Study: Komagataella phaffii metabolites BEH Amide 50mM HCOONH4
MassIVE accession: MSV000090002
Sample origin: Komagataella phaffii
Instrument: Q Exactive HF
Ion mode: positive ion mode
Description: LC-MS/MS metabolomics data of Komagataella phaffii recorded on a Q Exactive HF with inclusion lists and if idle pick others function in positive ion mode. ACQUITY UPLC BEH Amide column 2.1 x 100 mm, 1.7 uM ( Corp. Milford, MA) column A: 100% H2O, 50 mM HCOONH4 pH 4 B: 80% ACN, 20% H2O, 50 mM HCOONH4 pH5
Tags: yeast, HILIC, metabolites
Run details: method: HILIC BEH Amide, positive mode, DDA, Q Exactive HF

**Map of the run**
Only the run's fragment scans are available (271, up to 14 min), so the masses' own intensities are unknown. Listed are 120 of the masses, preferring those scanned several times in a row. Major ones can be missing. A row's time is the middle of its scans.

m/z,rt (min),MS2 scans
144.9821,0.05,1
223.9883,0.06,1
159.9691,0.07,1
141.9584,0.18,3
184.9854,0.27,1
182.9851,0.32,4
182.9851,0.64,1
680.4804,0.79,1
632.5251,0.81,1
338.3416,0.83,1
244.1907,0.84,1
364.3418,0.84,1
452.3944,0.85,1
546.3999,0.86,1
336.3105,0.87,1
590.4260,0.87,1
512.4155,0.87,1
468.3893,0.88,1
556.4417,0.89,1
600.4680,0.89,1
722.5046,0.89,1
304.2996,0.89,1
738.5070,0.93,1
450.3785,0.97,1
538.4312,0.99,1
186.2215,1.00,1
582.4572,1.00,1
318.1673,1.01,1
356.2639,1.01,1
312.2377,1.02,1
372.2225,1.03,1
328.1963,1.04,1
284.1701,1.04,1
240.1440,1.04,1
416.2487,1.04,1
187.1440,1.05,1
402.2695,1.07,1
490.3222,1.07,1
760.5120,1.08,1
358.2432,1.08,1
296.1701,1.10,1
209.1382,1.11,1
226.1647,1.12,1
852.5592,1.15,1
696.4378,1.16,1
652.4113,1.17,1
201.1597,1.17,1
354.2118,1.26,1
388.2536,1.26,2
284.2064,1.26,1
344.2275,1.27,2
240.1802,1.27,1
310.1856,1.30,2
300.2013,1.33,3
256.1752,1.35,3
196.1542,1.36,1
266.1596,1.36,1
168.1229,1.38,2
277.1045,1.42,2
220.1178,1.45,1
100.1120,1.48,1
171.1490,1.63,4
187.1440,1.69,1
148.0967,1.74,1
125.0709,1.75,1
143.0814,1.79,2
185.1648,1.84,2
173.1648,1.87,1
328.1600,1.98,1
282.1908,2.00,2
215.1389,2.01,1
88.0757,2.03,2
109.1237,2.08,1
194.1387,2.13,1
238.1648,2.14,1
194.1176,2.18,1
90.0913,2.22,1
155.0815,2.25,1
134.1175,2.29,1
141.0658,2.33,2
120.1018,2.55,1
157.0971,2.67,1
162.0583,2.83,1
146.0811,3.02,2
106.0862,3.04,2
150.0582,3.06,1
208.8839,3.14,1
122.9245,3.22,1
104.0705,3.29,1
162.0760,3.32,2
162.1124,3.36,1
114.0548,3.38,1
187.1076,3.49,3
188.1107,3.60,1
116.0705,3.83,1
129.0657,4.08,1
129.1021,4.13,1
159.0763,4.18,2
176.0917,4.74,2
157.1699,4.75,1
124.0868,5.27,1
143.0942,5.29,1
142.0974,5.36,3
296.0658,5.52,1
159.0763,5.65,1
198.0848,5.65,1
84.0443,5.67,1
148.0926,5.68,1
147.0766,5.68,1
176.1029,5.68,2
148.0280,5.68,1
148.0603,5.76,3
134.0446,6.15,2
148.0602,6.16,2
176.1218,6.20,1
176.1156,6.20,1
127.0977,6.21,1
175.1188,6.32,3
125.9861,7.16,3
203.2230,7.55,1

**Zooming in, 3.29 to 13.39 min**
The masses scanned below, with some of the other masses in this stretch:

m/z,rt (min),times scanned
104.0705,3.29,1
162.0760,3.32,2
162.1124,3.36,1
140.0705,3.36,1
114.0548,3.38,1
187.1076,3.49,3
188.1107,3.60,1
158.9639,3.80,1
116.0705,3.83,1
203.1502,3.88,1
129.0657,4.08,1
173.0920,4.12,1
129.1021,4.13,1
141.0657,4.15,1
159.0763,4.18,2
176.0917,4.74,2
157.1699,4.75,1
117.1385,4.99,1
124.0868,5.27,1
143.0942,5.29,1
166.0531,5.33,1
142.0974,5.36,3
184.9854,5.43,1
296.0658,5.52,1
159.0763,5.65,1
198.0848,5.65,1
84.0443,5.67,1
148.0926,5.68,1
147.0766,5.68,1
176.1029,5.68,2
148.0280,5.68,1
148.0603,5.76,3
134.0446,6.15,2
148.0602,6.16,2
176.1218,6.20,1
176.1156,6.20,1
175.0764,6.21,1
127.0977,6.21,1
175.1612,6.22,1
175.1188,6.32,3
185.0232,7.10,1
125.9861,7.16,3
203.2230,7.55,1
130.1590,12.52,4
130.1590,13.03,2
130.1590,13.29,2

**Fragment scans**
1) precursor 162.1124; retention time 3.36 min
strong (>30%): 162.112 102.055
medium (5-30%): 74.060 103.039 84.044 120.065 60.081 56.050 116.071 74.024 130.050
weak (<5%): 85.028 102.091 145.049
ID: The ion is C7H16NO3+. Confidence 1.00.
Peaks:
  162.112 precursor
  120.065 C4H10NO3+
  116.071 C5H10NO2+
  103.039 C4H7O3+
  102.091 C5H12NO+
  102.055 C4H8NO2+
  85.028 C4H5O2+
  84.044 C4H6NO+
  74.060 C3H8NO+
  74.024 C2H4NO2+
  60.081 C3H10N+
  56.050 C3H6N+

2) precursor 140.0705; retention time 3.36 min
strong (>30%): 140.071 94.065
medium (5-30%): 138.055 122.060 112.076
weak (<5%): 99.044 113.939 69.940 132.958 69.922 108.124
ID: The ion is C7H10NO2+. Confidence 1.00.
Peaks:
  140.071 precursor
  122.060 C7H8NO+
  112.076 C6H10NO+
  99.044 C5H7O2+
  94.065 C6H8N+

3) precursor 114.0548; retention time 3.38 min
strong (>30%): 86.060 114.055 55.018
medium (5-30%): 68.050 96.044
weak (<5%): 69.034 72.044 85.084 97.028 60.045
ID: The ion is C5H8NO2+. Confidence 1.00.
Peaks:
  114.055 precursor
  96.044 C5H6NO+
  86.060 C4H8NO+
  68.050 C4H6N+
  55.018 C3H3O+
Structure candidates, most likely first:
  5-aminolevulinic acid, NCC(=O)CCC(=O)O as [M+H-H2O]+ 0.22
  N=C1CCCC(=O)O1 as [M+H]+ (in silico) 0.08
  Glutarimide, O=C1CCCC(=O)N1 as [M+H]+ 0.07
  none of these 0.63

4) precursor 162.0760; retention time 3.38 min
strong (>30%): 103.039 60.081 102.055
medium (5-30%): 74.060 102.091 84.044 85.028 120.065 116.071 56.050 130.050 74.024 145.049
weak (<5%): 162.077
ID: [M+H]+ of C6H11NO4; best candidate, uncertain: Glutamic acid gamma methyl ester, COC(=O)CCC(N)C(=O)O. Confidence 0.66. Class: Carboxylic acids and derivatives.
Peaks:
  162.077 precursor
  145.049 C6H9O4+
  130.050 C5H8NO3+
  120.065 C4H10NO3+
  116.071 C5H10NO2+
  103.039 C4H7O3+
  102.055 C4H8NO2+
  85.028 C4H5O2+
  84.044 C4H6NO+
  74.060 C3H8NO+
  74.024 C2H4NO2+
  60.081 C3H10N+
  56.050 C3H6N+
Structure candidates for C6H11NO4 [M+H]+, most likely first:
  Glutamic acid gamma methyl ester, COC(=O)CCC(N)C(=O)O 0.66
  methyl glutamate, COC(=O)C(N)CCC(=O)O 0.03
  none of these 0.31

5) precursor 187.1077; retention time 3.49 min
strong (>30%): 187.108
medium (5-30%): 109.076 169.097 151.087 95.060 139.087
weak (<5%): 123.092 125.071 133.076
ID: Likely formula C8H14N2O3 ([M+H]+, ion C8H15N2O3+). Confidence 0.92.
Peaks:
  187.108 precursor
  169.097 C8H13N2O2+
  151.087 C8H11N2O+
  139.087 C7H11N2O+
  125.071 C6H9N2O+
  123.092 C7H11N2+
  109.076 C6H9N2+
  95.060 C5H7N2+

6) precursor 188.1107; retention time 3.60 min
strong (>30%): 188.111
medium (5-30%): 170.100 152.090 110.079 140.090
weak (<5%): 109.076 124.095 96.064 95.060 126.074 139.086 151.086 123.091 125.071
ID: Neutral losses: H2O to 170.100, 2 H2O to 152.090, CH2O2 + H2O to 124.095.

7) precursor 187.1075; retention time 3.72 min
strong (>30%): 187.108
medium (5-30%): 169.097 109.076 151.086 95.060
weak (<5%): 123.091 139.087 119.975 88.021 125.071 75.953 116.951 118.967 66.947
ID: Likely formula C8H14N2O3 ([M+H]+, ion C8H15N2O3+). Confidence 0.91.
Peaks:
  187.108 precursor
  169.097 C8H13N2O2+
  151.086 C8H11N2O+
  139.087 C7H11N2O+
  125.071 C6H9N2O+
  123.091 C7H11N2+
  109.076 C6H9N2+
  95.060 C5H7N2+

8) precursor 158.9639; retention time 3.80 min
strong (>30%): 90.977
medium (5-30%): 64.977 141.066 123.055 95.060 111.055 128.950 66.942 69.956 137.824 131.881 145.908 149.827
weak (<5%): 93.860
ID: Likely salt cluster ion. Confidence 0.65.

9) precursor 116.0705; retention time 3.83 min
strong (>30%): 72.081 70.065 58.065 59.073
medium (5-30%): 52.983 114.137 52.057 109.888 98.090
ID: The ion is C5H10NO2+. Confidence 1.00.
Peaks:
  72.081 C4H10N+
  70.065 C4H8N+
  58.065 C3H8N+
Structure candidates for C5H10NO2 [M]+, most likely first:
  C[N+](C)(C)C(=O)C=O (in silico) 0.09
  C[N+](C)(C)C1OC1=O (in silico) 0.03
  none of these 0.88

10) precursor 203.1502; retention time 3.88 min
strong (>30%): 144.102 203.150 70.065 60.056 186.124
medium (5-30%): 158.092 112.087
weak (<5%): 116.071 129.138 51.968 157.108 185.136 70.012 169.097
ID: Likely formula C8H18N4O2 ([M+H]+, ion C8H19N4O2+). Confidence 0.85.
Peaks:
  203.150 precursor
  186.124 C8H16N3O2+
  158.092 C6H12N3O2+
  144.102 C7H14NO2+
  112.087 C5H10N3+
  70.065 C4H8N+
Structure candidates for C8H18N4O2 [M+H]+, most likely first:
  Arginine ethyl ester, CCOC(=O)C(N)CCCNC(=N)N 0.26
  none of these 0.74

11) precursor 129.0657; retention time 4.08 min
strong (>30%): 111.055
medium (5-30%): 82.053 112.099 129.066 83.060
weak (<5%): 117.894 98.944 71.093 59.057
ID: Likely formula C5H8N2O2 ([M+H]+, ion C5H9N2O2+). Confidence 0.95.
Peaks:
  129.066 precursor
  111.055 C5H7N2O+
  83.060 C4H7N2+
Structure candidates for C5H8N2O2 [M+H]+, most likely first:
  2-(1H-imidazol-5-yl)ethane-1,1-diol, OC(O)Cc1cnc[nH]1 0.48
  1-(1H-imidazol-5-yl)ethane-1,2-diol, OCC(O)c1cnc[nH]1 0.16
  [4-(hydroxymethyl)-1H-imidazol-5-yl]methanol, OCc1nc[nH]c1CO 0.04
  none of these 0.32

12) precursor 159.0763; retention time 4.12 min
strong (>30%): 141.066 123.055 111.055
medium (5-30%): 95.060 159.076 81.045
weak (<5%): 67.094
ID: Likely 1-(1H-imidazol-4-yl)propane-1,2,3-triol, OCC(O)C(O)c1c[nH]cn1 (C6H10N2O3, [M+H]+). Confidence 0.75. Class: Azoles.
Peaks:
  159.076 precursor
  141.066 C6H9N2O2+
  123.055 C6H7N2O+
  111.055 C5H7N2O+
  95.060 C5H7N2+
  81.045 C4H5N2+
Structure candidates for C6H10N2O3 [M+H]+, most likely first:
  1-(1H-imidazol-4-yl)propane-1,2,3-triol, OCC(O)C(O)c1c[nH]cn1 0.75
  none of these 0.25

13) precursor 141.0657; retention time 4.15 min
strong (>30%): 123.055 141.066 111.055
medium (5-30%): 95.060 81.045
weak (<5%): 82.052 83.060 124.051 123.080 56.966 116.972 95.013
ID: Appears at about the same time as scan 12, and together they fit one molecule, C6H10N2O3, as [M+H]+ there and [M+H-H2O]+ here. So this ion is probably C6H9N2O2+.
Peaks:
  141.066 precursor
  123.055 C6H7N2O+
  111.055 C5H7N2O+
  95.060 C5H7N2+
  81.045 C4H5N2+

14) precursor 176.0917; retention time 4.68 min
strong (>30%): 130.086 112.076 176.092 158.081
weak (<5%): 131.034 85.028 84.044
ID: Level 2: C7H13NO4 | [M+H]+ | CCNC(CCC(=O)O)C(=O)O.
Peaks:
  176.092 precursor
  158.081 C7H12NO3+
  131.034 C5H7O4+
  130.086 C6H12NO2+
  112.076 C6H10NO+
  85.028 C4H5O2+
  84.044 C4H6NO+

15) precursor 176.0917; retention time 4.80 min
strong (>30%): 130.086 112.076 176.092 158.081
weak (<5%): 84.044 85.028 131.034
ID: C7H13NO4, [M+H]+, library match (level 2). SMILES CCNC(CCC(=O)O)C(=O)O No standard was run, so an isomer is possible.
Peaks:
  176.092 precursor
  158.081 C7H12NO3+
  131.034 C5H7O4+
  130.086 C6H12NO2+
  112.076 C6H10NO+
  85.028 C4H5O2+
  84.044 C4H6NO+

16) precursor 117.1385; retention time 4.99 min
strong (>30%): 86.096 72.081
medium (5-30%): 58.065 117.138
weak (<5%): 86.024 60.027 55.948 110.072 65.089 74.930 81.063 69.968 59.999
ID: Likely formula C6H16N2 ([M+H]+, ion C6H17N2+). Confidence 0.99.
Peaks:
  117.138 precursor
  86.096 C5H12N+
  72.081 C4H10N+
  58.065 C3H8N+
Structure candidates for C6H16N2 [M+H]+, most likely first:
  N,N',N'-trimethylpropane-1,3-diamine, CNCCCN(C)C 0.11
  none of these 0.89

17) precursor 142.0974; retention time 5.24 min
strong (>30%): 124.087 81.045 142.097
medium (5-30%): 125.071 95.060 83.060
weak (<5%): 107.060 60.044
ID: [M+H]+ of Histidinol (C6H11N3O); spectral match. NC(CO)Cc1cnc[nH]1 A positional isomer or stereoisomer could give the same spectrum.
Peaks:
  142.097 precursor
  125.071 C6H9N2O+
  124.087 C6H10N3+
  107.060 C6H7N2+
  95.060 C5H7N2+
  83.060 C4H7N2+ (piece *Cc1cnc[nH]1)
  81.045 C4H5N2+ (piece *Cc1cnc[nH]1)
  60.044 C2H6NO+

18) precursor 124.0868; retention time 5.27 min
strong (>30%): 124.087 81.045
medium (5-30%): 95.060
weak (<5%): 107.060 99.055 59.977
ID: The ion is C6H10N3+. Confidence 1.00.
Peaks:
  124.087 precursor
  107.060 C6H7N2+
  95.060 C5H7N2+
  81.045 C4H5N2+

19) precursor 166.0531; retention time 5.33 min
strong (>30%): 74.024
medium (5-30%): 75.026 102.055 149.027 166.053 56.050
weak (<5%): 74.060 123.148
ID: Methionine sulfoxide, C5H11NO3S, [M+H]+, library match (level 2). SMILES CS(=O)CCC(N)C(=O)O.
Peaks:
  166.053 precursor
  149.027 C5H9O3S+
  102.055 C4H8NO2+ (piece *CCC(N)C(=O)O)
  74.060 C3H8NO+
  74.024 C2H4NO2+
  56.050 C3H6N+

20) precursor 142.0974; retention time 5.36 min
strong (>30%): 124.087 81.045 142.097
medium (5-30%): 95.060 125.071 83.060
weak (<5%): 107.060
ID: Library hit: Histidinol; C6H11N3O; [M+H]+; NC(CO)Cc1cnc[nH]1.
Peaks:
  142.097 precursor
  125.071 C6H9N2O+
  124.087 C6H10N3+
  107.060 C6H7N2+
  95.060 C5H7N2+
  83.060 C4H7N2+ (piece *Cc1cnc[nH]1)
  81.045 C4H5N2+ (piece *Cc1cnc[nH]1)

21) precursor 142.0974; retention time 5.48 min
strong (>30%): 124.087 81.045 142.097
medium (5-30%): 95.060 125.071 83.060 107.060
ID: [M+H]+ of Histidinol (C6H11N3O); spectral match. NC(CO)Cc1cnc[nH]1 Stereochemistry is not determined.
Peaks:
  142.097 precursor
  125.071 C6H9N2O+
  124.087 C6H10N3+
  107.060 C6H7N2+
  95.060 C5H7N2+
  83.060 C4H7N2+ (piece *Cc1cnc[nH]1)
  81.045 C4H5N2+ (piece *Cc1cnc[nH]1)

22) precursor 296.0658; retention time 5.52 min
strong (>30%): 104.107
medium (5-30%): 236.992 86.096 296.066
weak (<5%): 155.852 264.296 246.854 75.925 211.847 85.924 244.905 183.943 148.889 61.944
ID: [M+K]+ of C8H20NO6P: Glycero-3-phosphocholine, C[N+](C)(C)CCOP(=O)([O-])OCC(O)CO. Confidence 0.94.
Peaks:
  296.066 precursor
  236.992 C5H11KO6P+ (piece *CCOP(=O)([O-])OCC(O)CO)
  104.107 C5H14NO+ choline
  86.096 C5H12N+
Structure candidates for C8H20NO6P [M+K]+, most likely first:
  Glycero-3-phosphocholine, C[N+](C)(C)CCOP(=O)([O-])OCC(O)CO 0.94
  none of these 0.06

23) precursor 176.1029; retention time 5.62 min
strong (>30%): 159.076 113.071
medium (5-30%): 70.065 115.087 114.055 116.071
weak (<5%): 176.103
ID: [M+H]+ of Citrulline (C6H13N3O3); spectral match. NC(=O)NCCCC(N)C(=O)O Stereochemistry is not determined.
Peaks:
  176.103 precursor
  159.076 C6H11N2O3+
  116.071 C5H10NO2+ (piece *CCCC(N)C(=O)O)
  115.087 C5H11N2O+
  114.055 C5H8NO2+
  113.071 C5H9N2O+
  70.065 C4H8N+

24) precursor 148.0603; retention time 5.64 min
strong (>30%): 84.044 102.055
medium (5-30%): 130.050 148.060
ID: Putatively glutamic acid (C5H9NO4, [M+H]+): C(N)(CCC(=O)O)C(=O)O.
Peaks:
  148.060 precursor
  130.050 C5H8NO3+
  102.055 C4H8NO2+
  84.044 C4H6NO+

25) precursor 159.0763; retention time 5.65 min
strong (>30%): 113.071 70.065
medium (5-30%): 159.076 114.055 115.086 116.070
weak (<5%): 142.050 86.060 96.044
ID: Appears at about the same time as scan 23, and together they fit one molecule, C6H13N3O3, as [M+H]+ there and [M+H-NH3]+ here. That would make the ion C6H11N2O3+.
Peaks:
  159.076 precursor
  116.070 C5H10NO2+
  115.086 C5H11N2O+
  114.055 C5H8NO2+
  113.071 C5H9N2O+
  70.065 C4H8N+

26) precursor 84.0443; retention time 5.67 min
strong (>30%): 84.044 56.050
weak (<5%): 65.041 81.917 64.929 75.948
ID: The ion is C4H6NO+. Possibly formed in the source. Confidence 0.97.
Peaks:
  84.044 precursor
  56.050 C3H6N+

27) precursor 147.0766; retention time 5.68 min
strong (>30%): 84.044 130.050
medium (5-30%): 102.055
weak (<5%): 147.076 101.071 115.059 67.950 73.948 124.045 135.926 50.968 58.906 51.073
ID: [M+H]+ of C5H10N2O3: Glutamine, NC(=O)CCC(N)C(=O)O. Confidence 0.91.
Peaks:
  147.076 precursor
  130.050 C5H8NO3+
  102.055 C4H8NO2+
  84.044 C4H6NO+
Structure candidates for C5H10N2O3 [M+H]+, most likely first:
  Glutamine, NC(=O)CCC(N)C(=O)O 0.91
  none of these 0.09

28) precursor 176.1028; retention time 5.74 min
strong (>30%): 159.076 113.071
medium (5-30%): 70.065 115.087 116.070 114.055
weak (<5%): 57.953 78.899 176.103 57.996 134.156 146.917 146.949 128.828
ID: Citrulline, C6H13N3O3, [M+H]+, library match (level 2). SMILES OC(=O)C(N)CCCNC(N)=O.
Peaks:
  176.103 precursor
  159.076 C6H11N2O3+
  116.070 C5H10NO2+ (piece *CCCC(N)C(=O)O)
  115.087 C5H11N2O+
  114.055 C5H8NO2+
  113.071 C5H9N2O+
  70.065 C4H8N+

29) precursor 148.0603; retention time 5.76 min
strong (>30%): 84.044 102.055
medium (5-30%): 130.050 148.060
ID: Level 2: glutamic acid | C5H9NO4 | [M+H]+ | NC(CCC(=O)O)C(=O)O.
Peaks:
  148.060 precursor
  130.050 C5H8NO3+
  102.055 C4H8NO2+
  84.044 C4H6NO+

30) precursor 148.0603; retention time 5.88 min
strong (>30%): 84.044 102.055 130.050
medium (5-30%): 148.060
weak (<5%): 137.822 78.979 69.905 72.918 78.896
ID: [M+H]+ of C5H9NO4: glutamic acid, NC(CCC(=O)O)C(=O)O. Confidence 0.93.
Peaks:
  148.060 precursor
  130.050 C5H8NO3+
  102.055 C4H8NO2+
  84.044 C4H6NO+
Structure candidates for C5H9NO4 [M+H]+, most likely first:
  glutamic acid, NC(CCC(=O)O)C(=O)O 0.93
  none of these 0.07

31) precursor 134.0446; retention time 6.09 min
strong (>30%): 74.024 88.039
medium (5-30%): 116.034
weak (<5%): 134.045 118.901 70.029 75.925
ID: [M+H]+ of C4H7NO4: Aspartic acid, NC(CC(=O)O)C(=O)O. Confidence 0.97.
Peaks:
  134.045 precursor
  116.034 C4H6NO3+
  88.039 C3H6NO2+
  74.024 C2H4NO2+
Structure candidates for C4H7NO4 [M+H]+, most likely first:
  Aspartic acid, NC(CC(=O)O)C(=O)O 0.97
  none of these 0.03

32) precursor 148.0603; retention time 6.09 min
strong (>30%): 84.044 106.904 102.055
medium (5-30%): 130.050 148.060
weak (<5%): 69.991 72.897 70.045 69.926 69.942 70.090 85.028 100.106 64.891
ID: Neutral losses: H2O to 130.050, CH2O2 to 102.055, CH2O2 + H2O to 84.044. Fragments with one fitting formula: 130.050 C5H8NO3+, 102.055 C4H8NO2+, 84.044 C4H6NO+. Commonly read as 84.044 (glutamate or glutamine fragment), though other structures fit.

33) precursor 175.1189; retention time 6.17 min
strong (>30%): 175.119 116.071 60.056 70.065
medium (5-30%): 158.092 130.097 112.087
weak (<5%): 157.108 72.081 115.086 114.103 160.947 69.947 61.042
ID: Arginine, C6H14N4O2, [M+H]+, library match (level 2). SMILES N=C(N)NCCCC(N)C(=O)O.
Peaks:
  175.119 precursor
  158.092 C6H12N3O2+
  157.108 C6H13N4O+
  130.097 C5H12N3O+
  116.071 C5H10NO2+ (piece *CCCC(N)C(=O)O)
  115.086 C5H11N2O+
  114.103 C5H12N3+
  112.087 C5H10N3+
  72.081 C4H10N+
  70.065 C4H8N+

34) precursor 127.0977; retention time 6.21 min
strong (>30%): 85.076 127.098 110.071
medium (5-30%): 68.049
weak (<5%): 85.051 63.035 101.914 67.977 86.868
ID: Likely formula C5H10N4 ([M+H]+, ion C5H11N4+). Confidence 0.87.
Peaks:
  127.098 precursor
  110.071 C5H8N3+
  85.076 C4H9N2+
  68.049 C4H6N+
Structure candidates for C5H10N4 [M+H]+, most likely first:
  2-(3-cyanopropyl)guanidine, N#CCCCN=C(N)N 0.49
  5,6-dihydro-1H-pyridazine-2-carboximidamide, N=C(N)N1C=CCCN1 0.04
  none of these 0.47

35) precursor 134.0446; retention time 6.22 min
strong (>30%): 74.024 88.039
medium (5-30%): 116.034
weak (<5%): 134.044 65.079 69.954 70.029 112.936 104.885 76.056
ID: [M+H]+ of C4H7NO4: Aspartic acid, NC(CC(=O)O)C(=O)O. Confidence 0.97.
Peaks:
  134.044 precursor
  116.034 C4H6NO3+
  88.039 C3H6NO2+
  74.024 C2H4NO2+
Structure candidates for C4H7NO4 [M+H]+, most likely first:
  Aspartic acid, NC(CC(=O)O)C(=O)O 0.97
  none of these 0.03

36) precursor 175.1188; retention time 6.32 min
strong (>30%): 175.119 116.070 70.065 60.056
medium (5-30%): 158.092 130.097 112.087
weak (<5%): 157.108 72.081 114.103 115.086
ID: Putatively Arginine (C6H14N4O2, [M+H]+): NC(CCCNC(=N)N)C(=O)O Regioisomers cannot be ruled out by MS2.
Peaks:
  175.119 precursor
  158.092 C6H12N3O2+
  157.108 C6H13N4O+
  130.097 C5H12N3O+
  116.070 C5H10NO2+ (piece *CCCC(N)C(=O)O)
  115.086 C5H11N2O+
  114.103 C5H12N3+
  112.087 C5H10N3+
  72.081 C4H10N+
  70.065 C4H8N+

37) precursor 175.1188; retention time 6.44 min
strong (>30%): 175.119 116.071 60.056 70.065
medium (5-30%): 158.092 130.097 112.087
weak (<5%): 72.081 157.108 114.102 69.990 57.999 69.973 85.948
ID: [M+H]+, C6H14N4O2, N=C(N)NCCCC(N)C(=O)O, Arginine [level 2].
Peaks:
  175.119 precursor
  158.092 C6H12N3O2+
  157.108 C6H13N4O+
  130.097 C5H12N3O+
  116.071 C5H10NO2+ (piece *CCCC(N)C(=O)O)
  114.102 C5H12N3+
  112.087 C5H10N3+
  72.081 C4H10N+
  70.065 C4H8N+

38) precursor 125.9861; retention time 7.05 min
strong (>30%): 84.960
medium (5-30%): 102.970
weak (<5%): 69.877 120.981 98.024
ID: Reads as calcium adduct ion (CaC3H4NO2+). Confidence 0.65.

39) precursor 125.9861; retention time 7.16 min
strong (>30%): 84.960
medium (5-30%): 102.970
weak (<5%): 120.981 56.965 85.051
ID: Reads as calcium adduct ion (CaC3H4NO2+). Confidence 0.65.

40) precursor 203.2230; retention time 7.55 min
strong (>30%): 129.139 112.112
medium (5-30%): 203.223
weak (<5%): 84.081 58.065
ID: [M+H]+ of Spermine (C10H26N4); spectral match. NCCCNCCCCNCCCN Stereochemistry is not determined.
Peaks:
  203.223 precursor
  129.139 C7H17N2+ (piece *CCCCNCCCN)
  84.081 C5H10N+
  58.065 C3H8N+

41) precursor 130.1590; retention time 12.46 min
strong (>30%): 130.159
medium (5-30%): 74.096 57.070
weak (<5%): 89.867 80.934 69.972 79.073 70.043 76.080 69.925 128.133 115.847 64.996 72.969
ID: The ion is C8H20N+. Confidence 0.99.
Peaks:
  130.159 precursor
  74.096 C4H12N+
  57.070 C4H9+

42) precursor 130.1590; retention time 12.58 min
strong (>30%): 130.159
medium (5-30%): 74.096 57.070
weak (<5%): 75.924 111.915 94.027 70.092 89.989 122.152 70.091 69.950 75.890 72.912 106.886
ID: The ion is C8H20N+. Confidence 0.99. Class: Organonitrogen compounds.
Peaks:
  130.159 precursor
  74.096 C4H12N+
  57.070 C4H9+

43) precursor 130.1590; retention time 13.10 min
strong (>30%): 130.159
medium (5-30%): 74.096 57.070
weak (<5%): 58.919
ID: The ion is C8H20N+. Confidence 1.00. Class: Organonitrogen compounds.
Peaks:
  130.159 precursor
  74.096 C4H12N+
  57.070 C4H9+

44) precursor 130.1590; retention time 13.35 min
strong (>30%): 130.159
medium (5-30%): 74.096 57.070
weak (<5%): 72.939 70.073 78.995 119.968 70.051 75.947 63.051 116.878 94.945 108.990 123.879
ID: The ion is C8H20N+. Confidence 0.99. Class: Organonitrogen compounds.
Peaks:
  130.159 precursor
  74.096 C4H12N+
  57.070 C4H9+

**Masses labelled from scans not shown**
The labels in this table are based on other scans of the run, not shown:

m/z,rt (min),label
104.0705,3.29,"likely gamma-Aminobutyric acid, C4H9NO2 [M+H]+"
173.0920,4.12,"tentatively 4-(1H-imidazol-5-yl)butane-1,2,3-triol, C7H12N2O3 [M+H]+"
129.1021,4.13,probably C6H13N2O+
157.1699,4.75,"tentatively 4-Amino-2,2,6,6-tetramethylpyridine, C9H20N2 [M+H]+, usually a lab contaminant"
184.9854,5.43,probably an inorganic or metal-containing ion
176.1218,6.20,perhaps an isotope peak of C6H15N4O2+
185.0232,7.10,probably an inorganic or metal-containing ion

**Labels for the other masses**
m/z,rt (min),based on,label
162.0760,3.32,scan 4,"tentatively Glutamic acid gamma methyl ester, C6H11NO4 [M+H]+"
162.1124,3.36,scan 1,C7H16NO3+
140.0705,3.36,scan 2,C7H10NO2+
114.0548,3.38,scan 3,C5H8NO2+
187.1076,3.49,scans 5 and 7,probably C8H14N2O3 [M+H]+
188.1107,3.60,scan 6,not assigned
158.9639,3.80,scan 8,probably a salt cluster ion
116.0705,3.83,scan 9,C5H10NO2+
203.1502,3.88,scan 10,probably C8H18N4O2 [M+H]+
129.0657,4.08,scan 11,probably C5H8N2O2 [M+H]+
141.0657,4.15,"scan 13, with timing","probably [M+H-H2O]+ of the molecule that gives 159.0763 (likely 1-(1H-imidazol-4-yl)propane-1,2,3-triol)"
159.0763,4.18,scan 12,"likely 1-(1H-imidazol-4-yl)propane-1,2,3-triol, C6H10N2O3 [M+H]+"
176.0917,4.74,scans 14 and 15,"putatively CCNC(CCC(=O)O)C(=O)O, C7H13NO4 [M+H]+"
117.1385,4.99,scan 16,probably C6H16N2 [M+H]+
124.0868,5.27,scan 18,C6H10N3+
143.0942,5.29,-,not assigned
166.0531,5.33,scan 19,"putatively Methionine sulfoxide, C5H11NO3S [M+H]+"
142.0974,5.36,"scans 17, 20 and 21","putatively Histidinol, C6H11N3O [M+H]+"
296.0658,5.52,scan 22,"Glycero-3-phosphocholine, C8H20NO6P [M+K]+"
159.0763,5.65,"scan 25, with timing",probably [M+H-NH3]+ of the molecule that gives 176.1029 (putatively Citrulline)
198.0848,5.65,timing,probably [M+Na]+ of the molecule that gives 176.1029 (putatively Citrulline)
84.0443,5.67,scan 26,C4H6NO+
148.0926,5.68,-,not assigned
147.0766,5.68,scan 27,"Glutamine, C5H10N2O3 [M+H]+"
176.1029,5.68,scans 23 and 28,"putatively Citrulline, C6H13N3O3 [M+H]+"
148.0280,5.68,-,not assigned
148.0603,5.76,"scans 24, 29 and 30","putatively glutamic acid, C5H9NO4 [M+H]+"
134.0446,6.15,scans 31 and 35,"Aspartic acid, C4H7NO4 [M+H]+"
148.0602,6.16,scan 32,not assigned
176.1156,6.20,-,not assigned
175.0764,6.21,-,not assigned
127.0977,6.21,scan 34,probably C5H10N4 [M+H]+
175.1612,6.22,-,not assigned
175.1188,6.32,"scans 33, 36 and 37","putatively Arginine, C6H14N4O2 [M+H]+"
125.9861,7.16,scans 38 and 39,probably a calcium adduct ion
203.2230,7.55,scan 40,"putatively Spermine, C10H26N4 [M+H]+"
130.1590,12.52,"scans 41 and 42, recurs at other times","C8H20N+ (perhaps background, or a peak's tail)"
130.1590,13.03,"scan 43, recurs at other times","C8H20N+ (perhaps background, or a peak's tail)"
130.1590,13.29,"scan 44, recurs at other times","C8H20N+ (perhaps background, or a peak's tail)"

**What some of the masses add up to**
- At 4.18 min, 2 masses probably come from one molecule, likely 1-(1H-imidazol-4-yl)propane-1,2,3-triol (C6H10N2O3): 159.0763 [M+H]+ and 141.0657 [M+H-H2O]+.
- At 5.68 min, 3 masses probably come from one molecule, putatively Citrulline (C6H13N3O3): 176.1029 [M+H]+, 198.0848 [M+Na]+ and 159.0763 [M+H-NH3]+.